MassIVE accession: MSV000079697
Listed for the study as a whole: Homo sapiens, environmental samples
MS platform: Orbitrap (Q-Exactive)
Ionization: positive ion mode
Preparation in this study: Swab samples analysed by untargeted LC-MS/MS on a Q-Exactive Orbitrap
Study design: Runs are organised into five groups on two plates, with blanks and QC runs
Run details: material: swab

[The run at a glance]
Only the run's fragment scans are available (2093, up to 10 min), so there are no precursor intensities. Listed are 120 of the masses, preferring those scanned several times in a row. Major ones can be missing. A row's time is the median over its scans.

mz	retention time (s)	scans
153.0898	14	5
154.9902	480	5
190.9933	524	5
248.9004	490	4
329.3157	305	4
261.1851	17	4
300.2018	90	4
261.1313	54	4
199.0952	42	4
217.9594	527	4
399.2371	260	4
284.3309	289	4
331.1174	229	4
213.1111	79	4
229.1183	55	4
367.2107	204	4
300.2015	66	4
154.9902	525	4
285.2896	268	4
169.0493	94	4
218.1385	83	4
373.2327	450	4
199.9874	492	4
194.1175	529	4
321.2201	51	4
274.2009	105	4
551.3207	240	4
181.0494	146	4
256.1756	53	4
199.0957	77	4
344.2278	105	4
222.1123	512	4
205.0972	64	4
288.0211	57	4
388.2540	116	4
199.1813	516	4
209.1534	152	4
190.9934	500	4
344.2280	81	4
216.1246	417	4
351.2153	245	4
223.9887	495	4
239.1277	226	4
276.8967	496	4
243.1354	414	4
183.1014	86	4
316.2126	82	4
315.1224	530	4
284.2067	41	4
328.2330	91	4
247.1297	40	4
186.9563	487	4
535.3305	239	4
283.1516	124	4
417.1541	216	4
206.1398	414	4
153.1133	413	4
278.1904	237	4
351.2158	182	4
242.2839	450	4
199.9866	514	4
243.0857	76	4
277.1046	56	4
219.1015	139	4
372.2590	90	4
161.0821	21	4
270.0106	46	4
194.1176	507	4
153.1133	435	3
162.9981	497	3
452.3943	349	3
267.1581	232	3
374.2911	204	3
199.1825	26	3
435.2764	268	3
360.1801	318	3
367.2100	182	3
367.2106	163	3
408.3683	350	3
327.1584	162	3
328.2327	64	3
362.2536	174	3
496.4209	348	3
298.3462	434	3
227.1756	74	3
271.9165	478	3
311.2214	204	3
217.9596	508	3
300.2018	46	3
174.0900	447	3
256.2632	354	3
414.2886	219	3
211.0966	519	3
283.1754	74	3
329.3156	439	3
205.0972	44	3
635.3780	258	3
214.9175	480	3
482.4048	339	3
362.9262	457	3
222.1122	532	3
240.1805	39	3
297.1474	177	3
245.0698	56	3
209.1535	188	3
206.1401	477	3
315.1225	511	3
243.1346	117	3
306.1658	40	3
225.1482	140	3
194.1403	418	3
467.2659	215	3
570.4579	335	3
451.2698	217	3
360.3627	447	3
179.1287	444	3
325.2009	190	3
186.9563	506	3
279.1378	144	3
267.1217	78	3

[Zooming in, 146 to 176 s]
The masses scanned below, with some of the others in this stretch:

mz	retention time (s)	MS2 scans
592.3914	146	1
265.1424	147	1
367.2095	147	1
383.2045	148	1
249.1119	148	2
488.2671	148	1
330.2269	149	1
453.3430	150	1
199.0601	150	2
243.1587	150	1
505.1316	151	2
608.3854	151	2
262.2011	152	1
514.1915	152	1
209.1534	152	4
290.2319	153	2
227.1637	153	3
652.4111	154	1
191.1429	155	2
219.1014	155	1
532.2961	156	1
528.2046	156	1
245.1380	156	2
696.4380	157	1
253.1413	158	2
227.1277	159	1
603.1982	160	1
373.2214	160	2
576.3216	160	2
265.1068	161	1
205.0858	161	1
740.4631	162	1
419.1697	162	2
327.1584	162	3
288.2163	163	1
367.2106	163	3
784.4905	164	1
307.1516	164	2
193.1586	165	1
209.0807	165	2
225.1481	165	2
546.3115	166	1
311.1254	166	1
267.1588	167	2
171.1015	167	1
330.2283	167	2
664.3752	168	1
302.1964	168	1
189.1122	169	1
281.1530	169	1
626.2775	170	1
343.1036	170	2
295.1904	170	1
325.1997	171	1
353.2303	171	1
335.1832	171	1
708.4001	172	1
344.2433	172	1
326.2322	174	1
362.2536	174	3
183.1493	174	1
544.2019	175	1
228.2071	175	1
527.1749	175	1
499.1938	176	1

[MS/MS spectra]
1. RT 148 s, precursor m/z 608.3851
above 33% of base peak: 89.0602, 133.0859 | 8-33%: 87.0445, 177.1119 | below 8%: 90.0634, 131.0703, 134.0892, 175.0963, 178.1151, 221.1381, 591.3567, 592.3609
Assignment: [M+NH4]+ of HO-PEG13-OH (C26H54O14); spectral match. OCCOCCOCCOCCOCCOCCOCCOCCOCCOCCOCCOCCOCCO No standard was run, so an isomer is possible.
Peak formulas, by exact mass: 87.0445 C4H7O2+; 89.0602 C4H9O2+; 133.0859 C6H13O3+; 177.1119 C8H17O4+; 221.1381 C10H21O5+

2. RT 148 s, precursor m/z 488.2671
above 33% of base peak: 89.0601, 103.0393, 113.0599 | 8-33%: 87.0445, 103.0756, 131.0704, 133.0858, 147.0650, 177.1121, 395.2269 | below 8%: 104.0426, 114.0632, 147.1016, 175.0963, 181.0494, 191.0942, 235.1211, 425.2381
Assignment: Ion C20H42NO12+, likely [M+NH4]+ of C20H38O12; structure open.
Possible structures for C20H38O12 [M+NH4]+ (probability): COC(=O)CCOCCOCCOCCOCCOCCOCCOCCOCC(=O)O (24%); CC(=O)OCCOCCOCCOCCOCCOCCOCCOCCOCC(=O)O (17%); O=CCOCCOCCOCCOCCOCCOCCOCCOCCOCC(=O)O (in silico) (3%); not listed (56%)
Peak formulas, by exact mass: 87.0445 C4H7O2+; 89.0601 C4H9O2+; 103.0393 C4H7O3+; 103.0756 C5H11O2+; 113.0599 C6H9O2+; 131.0704 C6H11O3+; 133.0858 C6H13O3+; 147.0650 C6H11O4+; 147.1016 C7H15O3+; 175.0963 C8H15O4+; 177.1121 C8H17O4+; 395.2269 C18H35O9+ (C2H7NO3 lost)

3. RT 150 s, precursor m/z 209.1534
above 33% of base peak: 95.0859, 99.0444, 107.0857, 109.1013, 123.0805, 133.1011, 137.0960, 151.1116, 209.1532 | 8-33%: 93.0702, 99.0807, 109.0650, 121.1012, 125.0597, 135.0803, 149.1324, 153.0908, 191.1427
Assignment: Ion formula C13H21O2+; adduct and structure open.
Peak formulas, by exact mass: 93.0702 C7H9+; 95.0859 C7H11+; 99.0444 C5H7O2+; 99.0807 C6H11O+; 107.0857 C8H11+; 109.0650 C7H9O+; 109.1013 C8H13+; 121.1012 C9H13+ (C4H8O2 lost); 123.0805 C8H11O+ (C5H10O lost); 125.0597 C7H9O2+ (C6H12 lost); 133.1011 C10H13+ (C3H8O2 lost); 135.0803 C9H11O+ (C4H10O lost); 137.0960 C9H13O+ (C4H8O lost); 149.1324 C11H17+ (C2H4O2 lost); 151.1116 C10H15O+ (C3H6O lost); 153.0908 C9H13O2+ (C4H8 lost); 191.1427 C13H19O+ (H2O lost); 209.1532 precursor

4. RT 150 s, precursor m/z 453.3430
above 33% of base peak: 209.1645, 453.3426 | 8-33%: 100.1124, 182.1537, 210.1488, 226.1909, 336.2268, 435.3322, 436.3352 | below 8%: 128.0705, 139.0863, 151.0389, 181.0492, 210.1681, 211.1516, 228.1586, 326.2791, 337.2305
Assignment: Ion formula C24H45N4O4+; adduct and structure open. Class: Lactams.
Peak formulas, by exact mass: 100.1124 C6H14N+; 128.0705 C6H10NO2+; 139.0863 C7H11N2O+; 151.0389 C8H7O3+; 181.0492 C9H9O4+; 182.1537 C11H20NO+; 209.1645 C12H21N2O+; 210.1488 C12H20NO2+; 226.1909 C12H24N3O+; 228.1586 C12H22NO3+; 326.2791 C18H36N3O2+; 336.2268 C18H30N3O3+; 435.3322 C24H43N4O3+ (H2O lost); 453.3426 precursor

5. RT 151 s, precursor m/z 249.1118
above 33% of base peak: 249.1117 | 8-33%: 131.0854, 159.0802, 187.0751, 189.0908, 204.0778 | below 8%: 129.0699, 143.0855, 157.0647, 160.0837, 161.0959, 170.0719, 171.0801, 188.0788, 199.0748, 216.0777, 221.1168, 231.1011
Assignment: Ion formula C14H17O4+; adduct and structure open.
Peak formulas, by exact mass: 129.0699 C10H9+; 131.0854 C10H11+; 143.0855 C11H11+; 157.0647 C11H9O+ (C3H8O3 lost); 159.0802 C11H11O+ (C3H6O3 lost); 161.0959 C11H13O+ (C3H4O3 lost); 170.0719 C12H10O+•; 171.0801 C12H11O+ (C2H6O3 lost); 187.0751 C12H11O2+ (C2H6O2 lost); 189.0908 C12H13O2+ (C2H4O2 lost); 199.0748 C13H11O2+; 204.0778 C12H12O3+•; 216.0777 C13H12O3+•; 221.1168 C13H17O3+ (CO lost); 231.1011 C14H15O3+ (H2O lost); 249.1117 precursor

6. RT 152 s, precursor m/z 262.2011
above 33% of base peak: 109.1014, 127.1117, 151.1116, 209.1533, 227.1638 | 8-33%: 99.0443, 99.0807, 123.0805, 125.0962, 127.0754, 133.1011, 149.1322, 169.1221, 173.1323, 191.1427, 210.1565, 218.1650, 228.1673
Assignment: Ion C13H28NO4+, likely [M+NH4]+ of C13H24O4; structure open.
Possible structures for C13H24O4 [M+NH4]+ (probability): CC(=O)CCC(O)C1(C)CCC(C(C)(C)O)O1 (11%); not listed (89%)
Peak formulas, by exact mass: 99.0443 C5H7O2+; 99.0807 C6H11O+; 109.1014 C8H13+; 123.0805 C8H11O+; 125.0962 C8H13O+; 127.0754 C7H11O2+; 127.1117 C8H15O+; 133.1011 C10H13+; 149.1322 C11H17+; 151.1116 C10H15O+; 169.1221 C10H17O2+; 173.1323 C13H17+; 191.1427 C13H19O+; 209.1533 C13H21O2+ (2 H2O + NH3 lost); 227.1638 C13H23O3+ (H2O + NH3 lost)

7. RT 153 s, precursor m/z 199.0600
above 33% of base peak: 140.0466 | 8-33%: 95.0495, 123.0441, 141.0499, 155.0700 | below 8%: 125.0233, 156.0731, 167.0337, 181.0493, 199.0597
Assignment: Syringic acid, C9H10O5, [M+H]+, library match (level 2). SMILES COc1cc(C(=O)O)cc(OC)c1O No standard was run, so an isomer is possible.
Peak formulas, by exact mass: 95.0495 C6H7O+; 123.0441 C7H7O2+ (C2H4O3 lost); 125.0233 C6H5O3+ (C3H6O2 lost); 140.0466 C7H8O3+•; 155.0700 C8H11O3+ (CO2 lost); 167.0337 C8H7O4+ (CH4O lost); 181.0493 C9H9O4+ (H2O lost); 199.0597 precursor

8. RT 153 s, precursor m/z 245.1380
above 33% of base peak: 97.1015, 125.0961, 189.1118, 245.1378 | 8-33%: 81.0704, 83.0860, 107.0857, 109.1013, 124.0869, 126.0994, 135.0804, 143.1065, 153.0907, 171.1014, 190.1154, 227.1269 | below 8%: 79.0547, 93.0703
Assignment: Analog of Azelaic acid (O=C(O)CCCCCCCC(=O)O); mass difference +56.0262, +C3H4O. Ion C12H21O5+, neutral C12H20O5. The link is tentative.
Peak formulas, by exact mass: 79.0547 C6H7+; 81.0704 C6H9+; 83.0860 C6H11+; 93.0703 C7H9+; 97.1015 C7H13+; 107.0857 C8H11+; 109.1013 C8H13+; 125.0961 C8H13O+; 135.0804 C9H11O+; 143.1065 C8H15O2+; 153.0907 C9H13O2+ (C3H8O3 lost); 171.1014 C9H15O3+ (C3H6O2 lost); 189.1118 C9H17O4+ (C3H4O lost); 227.1269 C12H19O4+ (H2O lost); 245.1378 precursor

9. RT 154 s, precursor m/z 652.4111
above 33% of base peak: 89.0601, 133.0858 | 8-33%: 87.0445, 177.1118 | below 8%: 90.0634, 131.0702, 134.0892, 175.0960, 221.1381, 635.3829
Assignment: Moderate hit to HO-PEG14-OH, O(CCO)CCOCCOCCOCCOCCOCCOCCOCCOCCOCCOCCOCCOCCO; C28H58O15 as [M+NH4]+. The formula is firmer than the structure.
Peak formulas, by exact mass: 87.0445 C4H7O2+; 89.0601 C4H9O2+; 131.0702 C6H11O3+; 133.0858 C6H13O3+; 175.0960 C8H15O4+; 177.1118 C8H17O4+; 221.1381 C10H21O5+

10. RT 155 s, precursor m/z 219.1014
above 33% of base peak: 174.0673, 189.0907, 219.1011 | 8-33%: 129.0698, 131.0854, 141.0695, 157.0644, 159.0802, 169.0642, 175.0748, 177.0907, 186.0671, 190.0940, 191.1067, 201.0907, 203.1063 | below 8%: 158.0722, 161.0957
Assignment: Ion formula C13H15O3+; adduct and structure open.
Peak formulas, by exact mass: 129.0698 C10H9+ (C3H6O3 lost); 131.0854 C10H11+ (C3H4O3 lost); 141.0695 C11H9+ (C2H6O3 lost); 157.0644 C11H9O+ (C2H6O2 lost); 159.0802 C11H11O+ (C2H4O2 lost); 161.0957 C11H13O+ (C2H2O2 lost); 169.0642 C12H9O+; 174.0673 C11H10O2+•; 175.0748 C11H11O2+ (C2H4O lost); 177.0907 C11H13O2+ (C2H2O lost); 186.0671 C12H10O2+•; 189.0907 C12H13O2+ (CH2O lost); 191.1067 C12H15O2+ (CO lost); 201.0907 C13H13O2+ (H2O lost); 219.1011 precursor

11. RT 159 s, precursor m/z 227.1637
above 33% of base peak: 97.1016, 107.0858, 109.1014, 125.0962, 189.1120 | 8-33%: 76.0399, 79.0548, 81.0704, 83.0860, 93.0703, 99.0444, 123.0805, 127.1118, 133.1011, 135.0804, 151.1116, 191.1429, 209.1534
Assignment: Appears at about the same time as scan 6, and the two masses fit one molecule, C13H24O4, as [M+NH4]+ there and [M+H-H2O]+ here. So this ion is probably C13H23O3+.
Peak formulas, by exact mass: 79.0548 C6H7+; 81.0704 C6H9+; 83.0860 C6H11+; 93.0703 C7H9+; 97.1016 C7H13+; 99.0444 C5H7O2+; 107.0858 C8H11+; 109.1014 C8H13+; 123.0805 C8H11O+; 125.0962 C8H13O+; 127.1118 C8H15O+; 133.1011 C10H13+; 151.1116 C10H15O+ (C3H8O2 lost); 191.1429 C13H19O+ (2 H2O lost); 209.1534 C13H21O2+ (H2O lost)

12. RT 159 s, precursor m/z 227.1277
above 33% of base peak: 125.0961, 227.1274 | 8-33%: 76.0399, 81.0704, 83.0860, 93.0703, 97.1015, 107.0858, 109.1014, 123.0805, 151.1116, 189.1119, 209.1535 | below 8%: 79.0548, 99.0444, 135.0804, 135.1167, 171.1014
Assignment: Ion formula C12H19O4+; adduct and structure open.
Peak formulas, by exact mass: 79.0548 C6H7+; 81.0704 C6H9+; 83.0860 C6H11+; 93.0703 C7H9+; 97.1015 C7H13+; 99.0444 C5H7O2+; 107.0858 C8H11+; 109.1014 C8H13+; 123.0805 C8H11O+; 125.0961 C8H13O+; 135.0804 C9H11O+ (C3H8O3 lost); 135.1167 C10H15+ (C2H4O4 lost); 151.1116 C10H15O+ (C2H4O3 lost); 171.1014 C9H15O3+ (C3H4O lost); 189.1119 C9H17O4+ (C3H2 lost); 227.1274 precursor

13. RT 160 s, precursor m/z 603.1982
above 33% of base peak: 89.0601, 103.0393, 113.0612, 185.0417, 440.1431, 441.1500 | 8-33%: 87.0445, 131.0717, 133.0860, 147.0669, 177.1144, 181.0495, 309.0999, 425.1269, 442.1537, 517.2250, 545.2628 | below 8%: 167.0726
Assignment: By mass alone: 133.0860 C6H13O3+, 103.0393 C4H7O3+, 89.0601 C4H9O2+, 87.0445 C4H7O2+. Often a marker: 133.0860 (polyethylene glycol unit), 89.0601 (polyethylene glycol unit); isomers are possible.

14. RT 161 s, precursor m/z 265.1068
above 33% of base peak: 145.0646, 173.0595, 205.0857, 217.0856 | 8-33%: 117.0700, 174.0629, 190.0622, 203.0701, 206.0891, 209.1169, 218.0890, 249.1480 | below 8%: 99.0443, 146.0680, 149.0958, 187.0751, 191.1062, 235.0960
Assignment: Ion formula C14H17O5+; adduct and structure open.
Possible structures for C14H16O5 [M+H]+ (probability): COC(=O)C=CC=Cc1cc(OC)c(O)c(OC)c1 (13%); not listed (87%)
Peak formulas, by exact mass: 99.0443 C5H7O2+; 117.0700 C9H9+; 145.0646 C10H9O+; 149.0958 C10H13O+; 173.0595 C11H9O2+ (C3H8O3 lost); 187.0751 C12H11O2+ (C2H6O3 lost); 190.0622 C11H10O3+•; 191.1062 C12H15O2+ (C2H2O3 lost); 203.0701 C12H11O3+ (C2H6O2 lost); 205.0857 C12H13O3+ (C2H4O2 lost); 209.1169 C12H17O3+ (C2O2 lost); 217.0856 C13H13O3+ (CH4O2 lost); 235.0960 C13H15O4+ (CH2O lost)

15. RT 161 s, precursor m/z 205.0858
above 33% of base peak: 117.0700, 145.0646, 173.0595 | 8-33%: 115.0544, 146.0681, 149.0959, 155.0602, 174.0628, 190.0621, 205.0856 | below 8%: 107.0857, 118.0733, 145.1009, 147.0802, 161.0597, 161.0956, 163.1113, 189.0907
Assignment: Level 3: related to the [M+H-H2O]+ ion of Sinapyl alcohol, COc1cc(C=CCO)cc(OC)c1O, with +C (+12.0000 Da). That gives C12H13O3+. The formula is firmer than the structure.
Peak formulas, by exact mass: 107.0857 C8H11+ (C4H2O3 lost); 115.0544 C9H7+ (C3H6O3 lost); 117.0700 C9H9+ (C3H4O3 lost); 145.0646 C10H9O+ (C2H4O2 lost); 147.0802 C10H11O+ (C2H2O2 lost); 161.0597 C10H9O2+ (C2H4O lost); 173.0595 C11H9O2+ (CH4O lost); 190.0621 C11H10O3+•; 205.0856 precursor

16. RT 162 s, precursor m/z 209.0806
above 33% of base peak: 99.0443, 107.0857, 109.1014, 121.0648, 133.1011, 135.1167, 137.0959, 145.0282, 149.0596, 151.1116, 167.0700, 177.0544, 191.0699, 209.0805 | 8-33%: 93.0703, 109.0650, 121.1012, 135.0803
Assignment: Ion formula C11H13O4+; adduct and structure open.
Peak formulas, by exact mass: 93.0703 C7H9+; 99.0443 C5H7O2+; 107.0857 C8H11+; 109.0650 C7H9O+; 109.1014 C8H13+ (C3O4 lost); 121.0648 C8H9O+ (C3H4O3 lost); 121.1012 C9H13+ (C2O4 lost); 135.0803 C9H11O+ (C2H2O3 lost); 137.0959 C9H13O+ (C2O3 lost); 145.0282 C9H5O2+; 149.0596 C9H9O2+ (C2H4O2 lost); 167.0700 C9H11O3+ (C2H2O lost); 177.0544 C10H9O3+ (CH4O lost); 191.0699 C11H11O3+ (H2O lost); 209.0805 precursor

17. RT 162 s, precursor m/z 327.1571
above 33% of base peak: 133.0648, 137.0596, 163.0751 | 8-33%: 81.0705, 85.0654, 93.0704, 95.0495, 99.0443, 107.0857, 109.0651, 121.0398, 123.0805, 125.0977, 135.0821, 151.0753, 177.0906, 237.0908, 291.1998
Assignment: Ion formula C20H23O4+; adduct and structure open.
Peak formulas, by exact mass: 81.0705 C6H9+; 85.0654 C5H9O+; 93.0704 C7H9+; 95.0495 C6H7O+; 99.0443 C5H7O2+; 107.0857 C8H11+; 109.0651 C7H9O+; 123.0805 C8H11O+; 133.0648 C9H9O+; 137.0596 C8H9O2+; 151.0753 C9H11O2+; 163.0751 C10H11O2+; 177.0906 C11H13O2+; 237.0908 C16H13O2+ (C4H10O2 lost)

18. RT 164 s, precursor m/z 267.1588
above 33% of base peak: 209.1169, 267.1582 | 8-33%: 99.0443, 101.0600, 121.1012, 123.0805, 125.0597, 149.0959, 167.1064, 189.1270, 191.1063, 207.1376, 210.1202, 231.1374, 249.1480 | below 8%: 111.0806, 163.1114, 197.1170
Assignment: Ion formula C15H23O4+; adduct and structure open.
Peak formulas, by exact mass: 99.0443 C5H7O2+; 101.0600 C5H9O2+; 111.0806 C7H11O+; 121.1012 C9H13+; 123.0805 C8H11O+; 125.0597 C7H9O2+; 149.0959 C10H13O+; 163.1114 C11H15O+; 167.1064 C10H15O2+; 189.1270 C13H17O+ (C2H6O3 lost); 191.1063 C12H15O2+ (C3H8O2 lost); 197.1170 C11H17O3+ (C4H6O lost); 207.1376 C13H19O2+ (C2H4O2 lost); 209.1169 C12H17O3+ (C3H6O lost); 231.1374 C15H19O2+ (2 H2O lost); 249.1480 C15H21O3+ (H2O lost); 267.1582 precursor

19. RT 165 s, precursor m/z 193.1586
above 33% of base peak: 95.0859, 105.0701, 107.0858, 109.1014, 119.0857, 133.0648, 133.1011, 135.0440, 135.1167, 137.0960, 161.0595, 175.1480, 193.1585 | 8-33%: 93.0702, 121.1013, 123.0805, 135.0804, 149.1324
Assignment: Ion formula C13H21O+; adduct and structure open.
Peak formulas, by exact mass: 93.0702 C7H9+; 95.0859 C7H11+ (C6H10O lost); 105.0701 C8H9+ (C5H12O lost); 107.0858 C8H11+ (C5H10O lost); 109.1014 C8H13+ (C5H8O lost); 119.0857 C9H11+ (C4H10O lost); 121.1013 C9H13+ (C4H8O lost); 123.0805 C8H11O+ (C5H10 lost); 133.1011 C10H13+ (C3H8O lost); 135.0804 C9H11O+ (C4H10 lost); 135.1167 C10H15+ (C3H6O lost); 137.0960 C9H13O+ (C4H8 lost); 149.1324 C11H17+ (C2H4O lost); 175.1480 C13H19+ (H2O lost); 193.1585 precursor

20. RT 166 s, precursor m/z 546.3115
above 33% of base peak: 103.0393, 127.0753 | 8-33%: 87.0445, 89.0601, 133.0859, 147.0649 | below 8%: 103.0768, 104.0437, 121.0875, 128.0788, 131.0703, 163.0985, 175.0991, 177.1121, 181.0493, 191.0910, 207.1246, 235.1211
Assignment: Ion C23H48NO13+, likely [M+NH4]+ of C23H44O13; structure open.
Peak formulas, by exact mass: 87.0445 C4H7O2+; 89.0601 C4H9O2+; 103.0393 C4H7O3+; 127.0753 C7H11O2+; 131.0703 C6H11O3+; 133.0859 C6H13O3+; 147.0649 C6H11O4+; 177.1121 C8H17O4+; 181.0493 C9H9O4+

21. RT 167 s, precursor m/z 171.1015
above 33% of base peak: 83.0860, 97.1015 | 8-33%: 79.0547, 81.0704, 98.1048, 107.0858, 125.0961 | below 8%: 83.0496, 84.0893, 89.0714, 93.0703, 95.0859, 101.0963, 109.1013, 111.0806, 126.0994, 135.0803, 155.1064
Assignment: Ion formula C9H15O3+; adduct and structure open.
Peak formulas, by exact mass: 79.0547 C6H7+ (C3H8O3 lost); 81.0704 C6H9+ (C3H6O3 lost); 83.0496 C5H7O+ (C4H8O2 lost); 83.0860 C6H11+ (C3H4O3 lost); 93.0703 C7H9+ (C2H6O3 lost); 97.1015 C7H13+ (C2H2O3 lost); 107.0858 C8H11+ (CH2O2 + H2O lost); 125.0961 C8H13O+ (CH2O2 lost)

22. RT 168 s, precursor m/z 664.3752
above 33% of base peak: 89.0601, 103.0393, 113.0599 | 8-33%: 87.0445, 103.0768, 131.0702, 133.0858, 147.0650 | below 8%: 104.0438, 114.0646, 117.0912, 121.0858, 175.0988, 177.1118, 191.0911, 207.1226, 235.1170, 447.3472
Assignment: Ion C28H58NO16+, likely [M+NH4]+ of C28H54O16; structure open. Class: Carboxylic acids and derivatives.
Possible structures for C28H54O16 [M+NH4]+ (probability): COC(=O)CCOCCOCCOCCOCCOCCOCCOCCOCCOCCOCCOCCOCC(=O)O (23%); CC(=O)OCCOCCOCCOCCOCCOCCOCCOCCOCCOCCOCCOCCOCC(=O)O (11%); COC(=O)COCCOCCOCCOCCOCCOCCOCCOCCOCCOCCOCCOCC(=O)OC (9%); COC(=O)CCOCCOCCOCCOCCOCCOCCOCCOCCOCCOCCOCCOC(=O)OC (in silico) (3%); not listed (54%)
Peak formulas, by exact mass: 87.0445 C4H7O2+; 89.0601 C4H9O2+; 103.0393 C4H7O3+; 113.0599 C6H9O2+; 117.0912 C6H13O2+; 131.0702 C6H11O3+; 133.0858 C6H13O3+; 147.0650 C6H11O4+; 177.1118 C8H17O4+; 191.0911 C8H15O5+; 235.1170 C10H19O6+

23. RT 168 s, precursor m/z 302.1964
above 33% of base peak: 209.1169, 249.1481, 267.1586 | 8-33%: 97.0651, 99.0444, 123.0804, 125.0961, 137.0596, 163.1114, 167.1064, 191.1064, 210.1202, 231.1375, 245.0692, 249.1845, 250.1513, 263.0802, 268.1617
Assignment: Ion C15H28NO5+, likely [M+NH4]+ of C15H24O5; structure open.
Peak formulas, by exact mass: 97.0651 C6H9O+; 99.0444 C5H7O2+; 123.0804 C8H11O+; 125.0961 C8H13O+; 137.0596 C8H9O2+; 163.1114 C11H15O+; 167.1064 C10H15O2+; 191.1064 C12H15O2+; 209.1169 C12H17O3+; 231.1375 C15H19O2+; 249.1481 C15H21O3+ (2 H2O + NH3 lost); 267.1586 C15H23O4+ (H2O + NH3 lost)

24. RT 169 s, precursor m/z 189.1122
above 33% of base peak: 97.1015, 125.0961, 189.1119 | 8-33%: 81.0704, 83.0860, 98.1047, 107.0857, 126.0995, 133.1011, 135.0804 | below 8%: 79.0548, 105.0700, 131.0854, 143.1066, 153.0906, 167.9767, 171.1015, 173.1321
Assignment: Ion C9H17O4+, likely [M+H]+ of C9H16O4; structure open. Class: Fatty Acyls.
Possible structures for C9H16O4 [M+H]+ (probability): Azelaic acid, O=C(O)CCCCCCCC(=O)O (49%); 3-ethylheptanedioic acid, CCC(CCCC(=O)O)CC(=O)O (3%); 3,4-dimethylheptanedioic acid, CC(CCC(=O)O)C(C)CC(=O)O (3%); not listed (45%)
Peak formulas, by exact mass: 79.0548 C6H7+; 81.0704 C6H9+; 83.0860 C6H11+; 97.1015 C7H13+ (C2H4O4 lost); 105.0700 C8H9+; 107.0857 C8H11+; 125.0961 C8H13O+ (CH2O2 + H2O lost); 135.0804 C9H11O+ (3 H2O lost); 143.1066 C8H15O2+ (CH2O2 lost); 153.0906 C9H13O2+ (2 H2O lost); 171.1015 C9H15O3+ (H2O lost); 189.1119 precursor

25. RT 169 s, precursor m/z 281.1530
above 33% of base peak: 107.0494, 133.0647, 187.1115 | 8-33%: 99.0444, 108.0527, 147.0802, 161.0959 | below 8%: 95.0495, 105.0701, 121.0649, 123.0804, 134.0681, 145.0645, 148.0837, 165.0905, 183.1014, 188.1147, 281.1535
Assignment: Ion formula C19H21O2+; adduct and structure open.
Peak formulas, by exact mass: 99.0444 C5H7O2+; 107.0494 C7H7O+; 121.0649 C8H9O+; 133.0647 C9H9O+; 145.0645 C10H9O+; 147.0802 C10H11O+; 161.0959 C11H13O+; 165.0905 C10H13O2+; 187.1115 C13H15O+ (C6H6O lost); 281.1535 precursor

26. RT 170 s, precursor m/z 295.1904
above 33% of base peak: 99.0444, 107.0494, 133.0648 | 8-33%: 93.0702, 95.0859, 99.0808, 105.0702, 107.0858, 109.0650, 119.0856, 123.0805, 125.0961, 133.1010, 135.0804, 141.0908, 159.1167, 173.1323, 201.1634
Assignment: Ion C17H27O4+, likely [M+H]+ of C17H26O4; structure open.
Peak formulas, by exact mass: 93.0702 C7H9+; 95.0859 C7H11+; 99.0444 C5H7O2+; 99.0808 C6H11O+; 105.0702 C8H9+; 107.0494 C7H7O+; 107.0858 C8H11+; 109.0650 C7H9O+; 119.0856 C9H11+; 123.0805 C8H11O+; 125.0961 C8H13O+; 133.0648 C9H9O+; 133.1010 C10H13+; 135.0804 C9H11O+; 141.0908 C8H13O2+; 159.1167 C12H15+; 173.1323 C13H17+; 201.1634 C15H21+ (C2H6O4 lost)

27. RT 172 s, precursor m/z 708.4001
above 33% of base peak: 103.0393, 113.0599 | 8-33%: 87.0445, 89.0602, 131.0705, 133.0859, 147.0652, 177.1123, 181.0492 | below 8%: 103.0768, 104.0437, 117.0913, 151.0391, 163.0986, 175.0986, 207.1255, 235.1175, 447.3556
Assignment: Ion C30H62NO17+, likely [M+NH4]+ of C30H58O17; structure open. Class: Carboxylic acids and derivatives.
Possible structures for C30H58O17 [M+NH4]+ (probability): COC(=O)CCOCCOCCOCCOCCOCCOCCOCCOCCOCCOCCOCCOCCOCC(=O)O (30%); COC(=O)COCCOCCOCCOCCOCCOCCOCCOCCOCCOCCOCCOCCOCC(=O)OC (9%); CC(=O)OCCOCCOCCOCCOCCOCCOCCOCCOCCOCCOCCOCCOCCOCC(=O)O (in silico) (6%); not listed (55%)
Peak formulas, by exact mass: 87.0445 C4H7O2+; 89.0602 C4H9O2+; 103.0393 C4H7O3+; 113.0599 C6H9O2+; 117.0913 C6H13O2+; 131.0705 C6H11O3+; 133.0859 C6H13O3+; 147.0652 C6H11O4+; 151.0391 C8H7O3+; 177.1123 C8H17O4+; 181.0492 C9H9O4+; 235.1175 C10H19O6+

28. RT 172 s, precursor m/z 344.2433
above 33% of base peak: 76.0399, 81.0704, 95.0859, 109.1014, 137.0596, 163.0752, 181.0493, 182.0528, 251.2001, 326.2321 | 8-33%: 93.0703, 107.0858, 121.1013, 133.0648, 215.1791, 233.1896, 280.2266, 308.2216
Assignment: Ion C18H34NO5+, likely [M+H]+ of C18H33NO5; structure open. Class: Carboxylic acids and derivatives.
Possible structures for C18H33NO5 [M+H]+ (probability): O=C(O)CNC(=O)CCCCCCCCC(=O)CCCCCCO (in silico) (13%); not listed (87%)
Peak formulas, by exact mass: 76.0399 C2H6NO2+; 81.0704 C6H9+; 93.0703 C7H9+; 95.0859 C7H11+; 107.0858 C8H11+; 109.1014 C8H13+; 121.1013 C9H13+; 133.0648 C9H9O+; 137.0596 C8H9O2+; 163.0752 C10H11O2+; 181.0493 C9H9O4+; 215.1791 C16H23+; 233.1896 C16H25O+; 251.2001 C16H27O2+ (C2H7NO3 lost); 280.2266 C17H30NO2+ (CH2O2 + H2O lost); 308.2216 C18H30NO3+ (2 H2O lost); 326.2321 C18H32NO4+ (H2O lost)

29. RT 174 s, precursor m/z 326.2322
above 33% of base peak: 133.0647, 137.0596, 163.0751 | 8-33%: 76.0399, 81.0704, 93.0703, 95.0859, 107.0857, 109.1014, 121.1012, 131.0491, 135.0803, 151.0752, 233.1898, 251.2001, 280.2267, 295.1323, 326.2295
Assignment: Comes out with scan 28, and together they fit one molecule, C18H33NO5, as [M+H]+ there and [M+H-H2O]+ here. So this ion is probably C18H32NO4+.
Peak formulas, by exact mass: 81.0704 C6H9+; 93.0703 C7H9+; 95.0859 C7H11+; 107.0857 C8H11+; 109.1014 C8H13+; 121.1012 C9H13+; 131.0491 C9H7O+; 133.0647 C9H9O+; 135.0803 C9H11O+; 137.0596 C8H9O2+; 151.0752 C9H11O2+; 163.0751 C10H11O2+; 233.1898 C16H25O+ (C2H7NO3 lost); 251.2001 C16H27O2+ (C2H5NO2 lost); 280.2267 C17H30NO2+ (CH2O2 lost); 326.2295 precursor

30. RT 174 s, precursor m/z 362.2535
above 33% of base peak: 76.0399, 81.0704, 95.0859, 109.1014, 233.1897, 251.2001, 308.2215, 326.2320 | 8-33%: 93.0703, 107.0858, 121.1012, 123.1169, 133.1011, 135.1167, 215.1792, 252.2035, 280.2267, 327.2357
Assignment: Ion C18H36NO6+, likely [M+H]+ of C18H35NO6; structure open. Class: Carboxylic acids and derivatives.
Possible structures for C18H35NO6 [M+H]+ (probability): O=C(O)CNC(=O)CCCCCCCC(O)C(O)CCCCCCO (in silico) (16%); not listed (84%)
Peak formulas, by exact mass: 76.0399 C2H6NO2+; 81.0704 C6H9+; 93.0703 C7H9+; 95.0859 C7H11+; 107.0858 C8H11+; 109.1014 C8H13+; 121.1012 C9H13+; 123.1169 C9H15+; 133.1011 C10H13+; 135.1167 C10H15+; 215.1792 C16H23+; 233.1897 C16H25O+; 251.2001 C16H27O2+; 280.2267 C17H30NO2+; 308.2215 C18H30NO3+ (3 H2O lost); 326.2320 C18H32NO4+ (2 H2O lost)

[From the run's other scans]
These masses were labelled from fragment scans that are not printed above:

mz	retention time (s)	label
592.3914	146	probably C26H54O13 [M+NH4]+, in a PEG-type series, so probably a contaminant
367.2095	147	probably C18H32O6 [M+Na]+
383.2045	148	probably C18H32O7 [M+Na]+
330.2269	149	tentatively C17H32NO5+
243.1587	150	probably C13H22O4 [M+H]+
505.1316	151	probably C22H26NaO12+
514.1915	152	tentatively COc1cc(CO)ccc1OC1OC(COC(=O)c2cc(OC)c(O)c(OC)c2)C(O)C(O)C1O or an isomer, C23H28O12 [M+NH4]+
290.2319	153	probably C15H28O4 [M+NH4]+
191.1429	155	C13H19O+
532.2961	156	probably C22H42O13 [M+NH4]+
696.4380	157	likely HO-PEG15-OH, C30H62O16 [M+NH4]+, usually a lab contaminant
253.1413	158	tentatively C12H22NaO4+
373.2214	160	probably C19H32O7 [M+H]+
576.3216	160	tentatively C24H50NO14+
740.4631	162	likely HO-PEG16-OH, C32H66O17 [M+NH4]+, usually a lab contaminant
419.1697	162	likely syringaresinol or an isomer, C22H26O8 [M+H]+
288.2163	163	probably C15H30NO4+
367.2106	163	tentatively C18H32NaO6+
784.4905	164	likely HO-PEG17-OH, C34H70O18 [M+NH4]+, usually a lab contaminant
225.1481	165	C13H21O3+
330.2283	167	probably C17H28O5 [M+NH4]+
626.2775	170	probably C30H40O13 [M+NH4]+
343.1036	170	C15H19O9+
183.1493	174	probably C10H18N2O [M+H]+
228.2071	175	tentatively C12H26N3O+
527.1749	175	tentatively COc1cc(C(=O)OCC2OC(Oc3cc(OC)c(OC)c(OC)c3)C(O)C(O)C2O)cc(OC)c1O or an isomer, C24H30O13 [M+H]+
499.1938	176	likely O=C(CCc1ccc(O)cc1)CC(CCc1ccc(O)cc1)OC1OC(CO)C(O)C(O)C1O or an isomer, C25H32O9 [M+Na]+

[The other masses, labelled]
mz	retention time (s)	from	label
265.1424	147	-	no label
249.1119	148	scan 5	C14H17O4+
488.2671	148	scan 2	probably C20H38O12 [M+NH4]+
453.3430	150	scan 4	C24H45N4O4+
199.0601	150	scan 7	putatively Syringic acid, C9H10O5 [M+H]+
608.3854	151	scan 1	putatively HO-PEG13-OH, C26H54O14 [M+NH4]+, usually a lab contaminant
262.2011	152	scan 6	probably C13H24O4 [M+NH4]+
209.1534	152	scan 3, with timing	probably [M+H-2H2O]+ of the molecule that gives 262.2011 (C13H24O4)
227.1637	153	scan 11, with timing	probably [M+H-H2O]+ of the molecule that gives 262.2011 (C13H24O4)
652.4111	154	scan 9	tentatively HO-PEG14-OH or an isomer, C28H58O15 [M+NH4]+, usually a lab contaminant
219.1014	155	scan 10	C13H15O3+
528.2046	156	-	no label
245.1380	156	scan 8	C12H21O5+
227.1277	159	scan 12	C12H19O4+
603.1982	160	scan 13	no label
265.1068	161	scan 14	C14H17O5+
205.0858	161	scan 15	C12H13O3+
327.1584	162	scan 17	C20H23O4+
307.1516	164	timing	probably [M+Na]+ of the molecule that gives 302.1964 (C15H24O5)
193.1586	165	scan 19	C13H21O+
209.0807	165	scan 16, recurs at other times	C11H13O4+ (perhaps background, or a peak's tail)
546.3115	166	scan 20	probably C23H44O13 [M+NH4]+
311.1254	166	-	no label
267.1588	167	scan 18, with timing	probably [M+H-H2O]+ of the molecule that gives 302.1964 (C15H24O5)
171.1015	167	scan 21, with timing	probably [M+H-H2O]+ of the molecule that gives 189.1122 (C9H16O4)
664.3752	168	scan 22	probably C28H54O16 [M+NH4]+
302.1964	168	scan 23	probably C15H24O5 [M+NH4]+
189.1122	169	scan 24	probably C9H16O4 [M+H]+
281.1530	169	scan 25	C19H21O2+
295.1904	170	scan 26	probably C17H26O4 [M+H]+
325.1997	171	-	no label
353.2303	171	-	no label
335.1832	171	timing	probably [M+Na]+ of the molecule that gives 330.2283 (C17H28O5)
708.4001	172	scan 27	probably C30H58O17 [M+NH4]+
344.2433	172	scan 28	probably C18H33NO5 [M+H]+
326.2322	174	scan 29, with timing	probably [M+H-2H2O]+ of the molecule that gives 362.2536 (C18H35NO6)
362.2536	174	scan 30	probably C18H35NO6 [M+H]+
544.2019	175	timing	probably [M+NH4]+ of the molecule that gives 527.1749 (C24H30O13)

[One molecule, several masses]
- At 152 s, 3 masses probably come from one molecule, C13H24O4: 262.2011 [M+NH4]+, 227.1637 [M+H-H2O]+ and 209.1534 [M+H-2H2O]+.
- At 167 s, 2 masses probably come from one molecule, C17H28O5: 330.2283 [M+NH4]+ and 335.1832 [M+Na]+.
- At 168 s, 3 masses probably come from one molecule, C15H24O5: 302.1964 [M+NH4]+, 307.1516 [M+Na]+ and 267.1588 [M+H-H2O]+.
- At 169 s, 2 masses probably come from one molecule, C9H16O4: 189.1122 [M+H]+ and 171.1015 [M+H-H2O]+.
- At 174 s, 2 masses probably come from one molecule, C18H35NO6: 362.2536 [M+H]+ and 326.2322 [M+H-2H2O]+.
- At 175 s, 2 masses probably come from one molecule, tentatively COc1cc(C(=O)OCC2OC(Oc3cc(OC)c(OC)c(OC)c3)C(O)C(O)C2O)cc(OC)c1O or an isomer (C24H30O13): 527.1749 [M+H]+ and 544.2019 [M+NH4]+.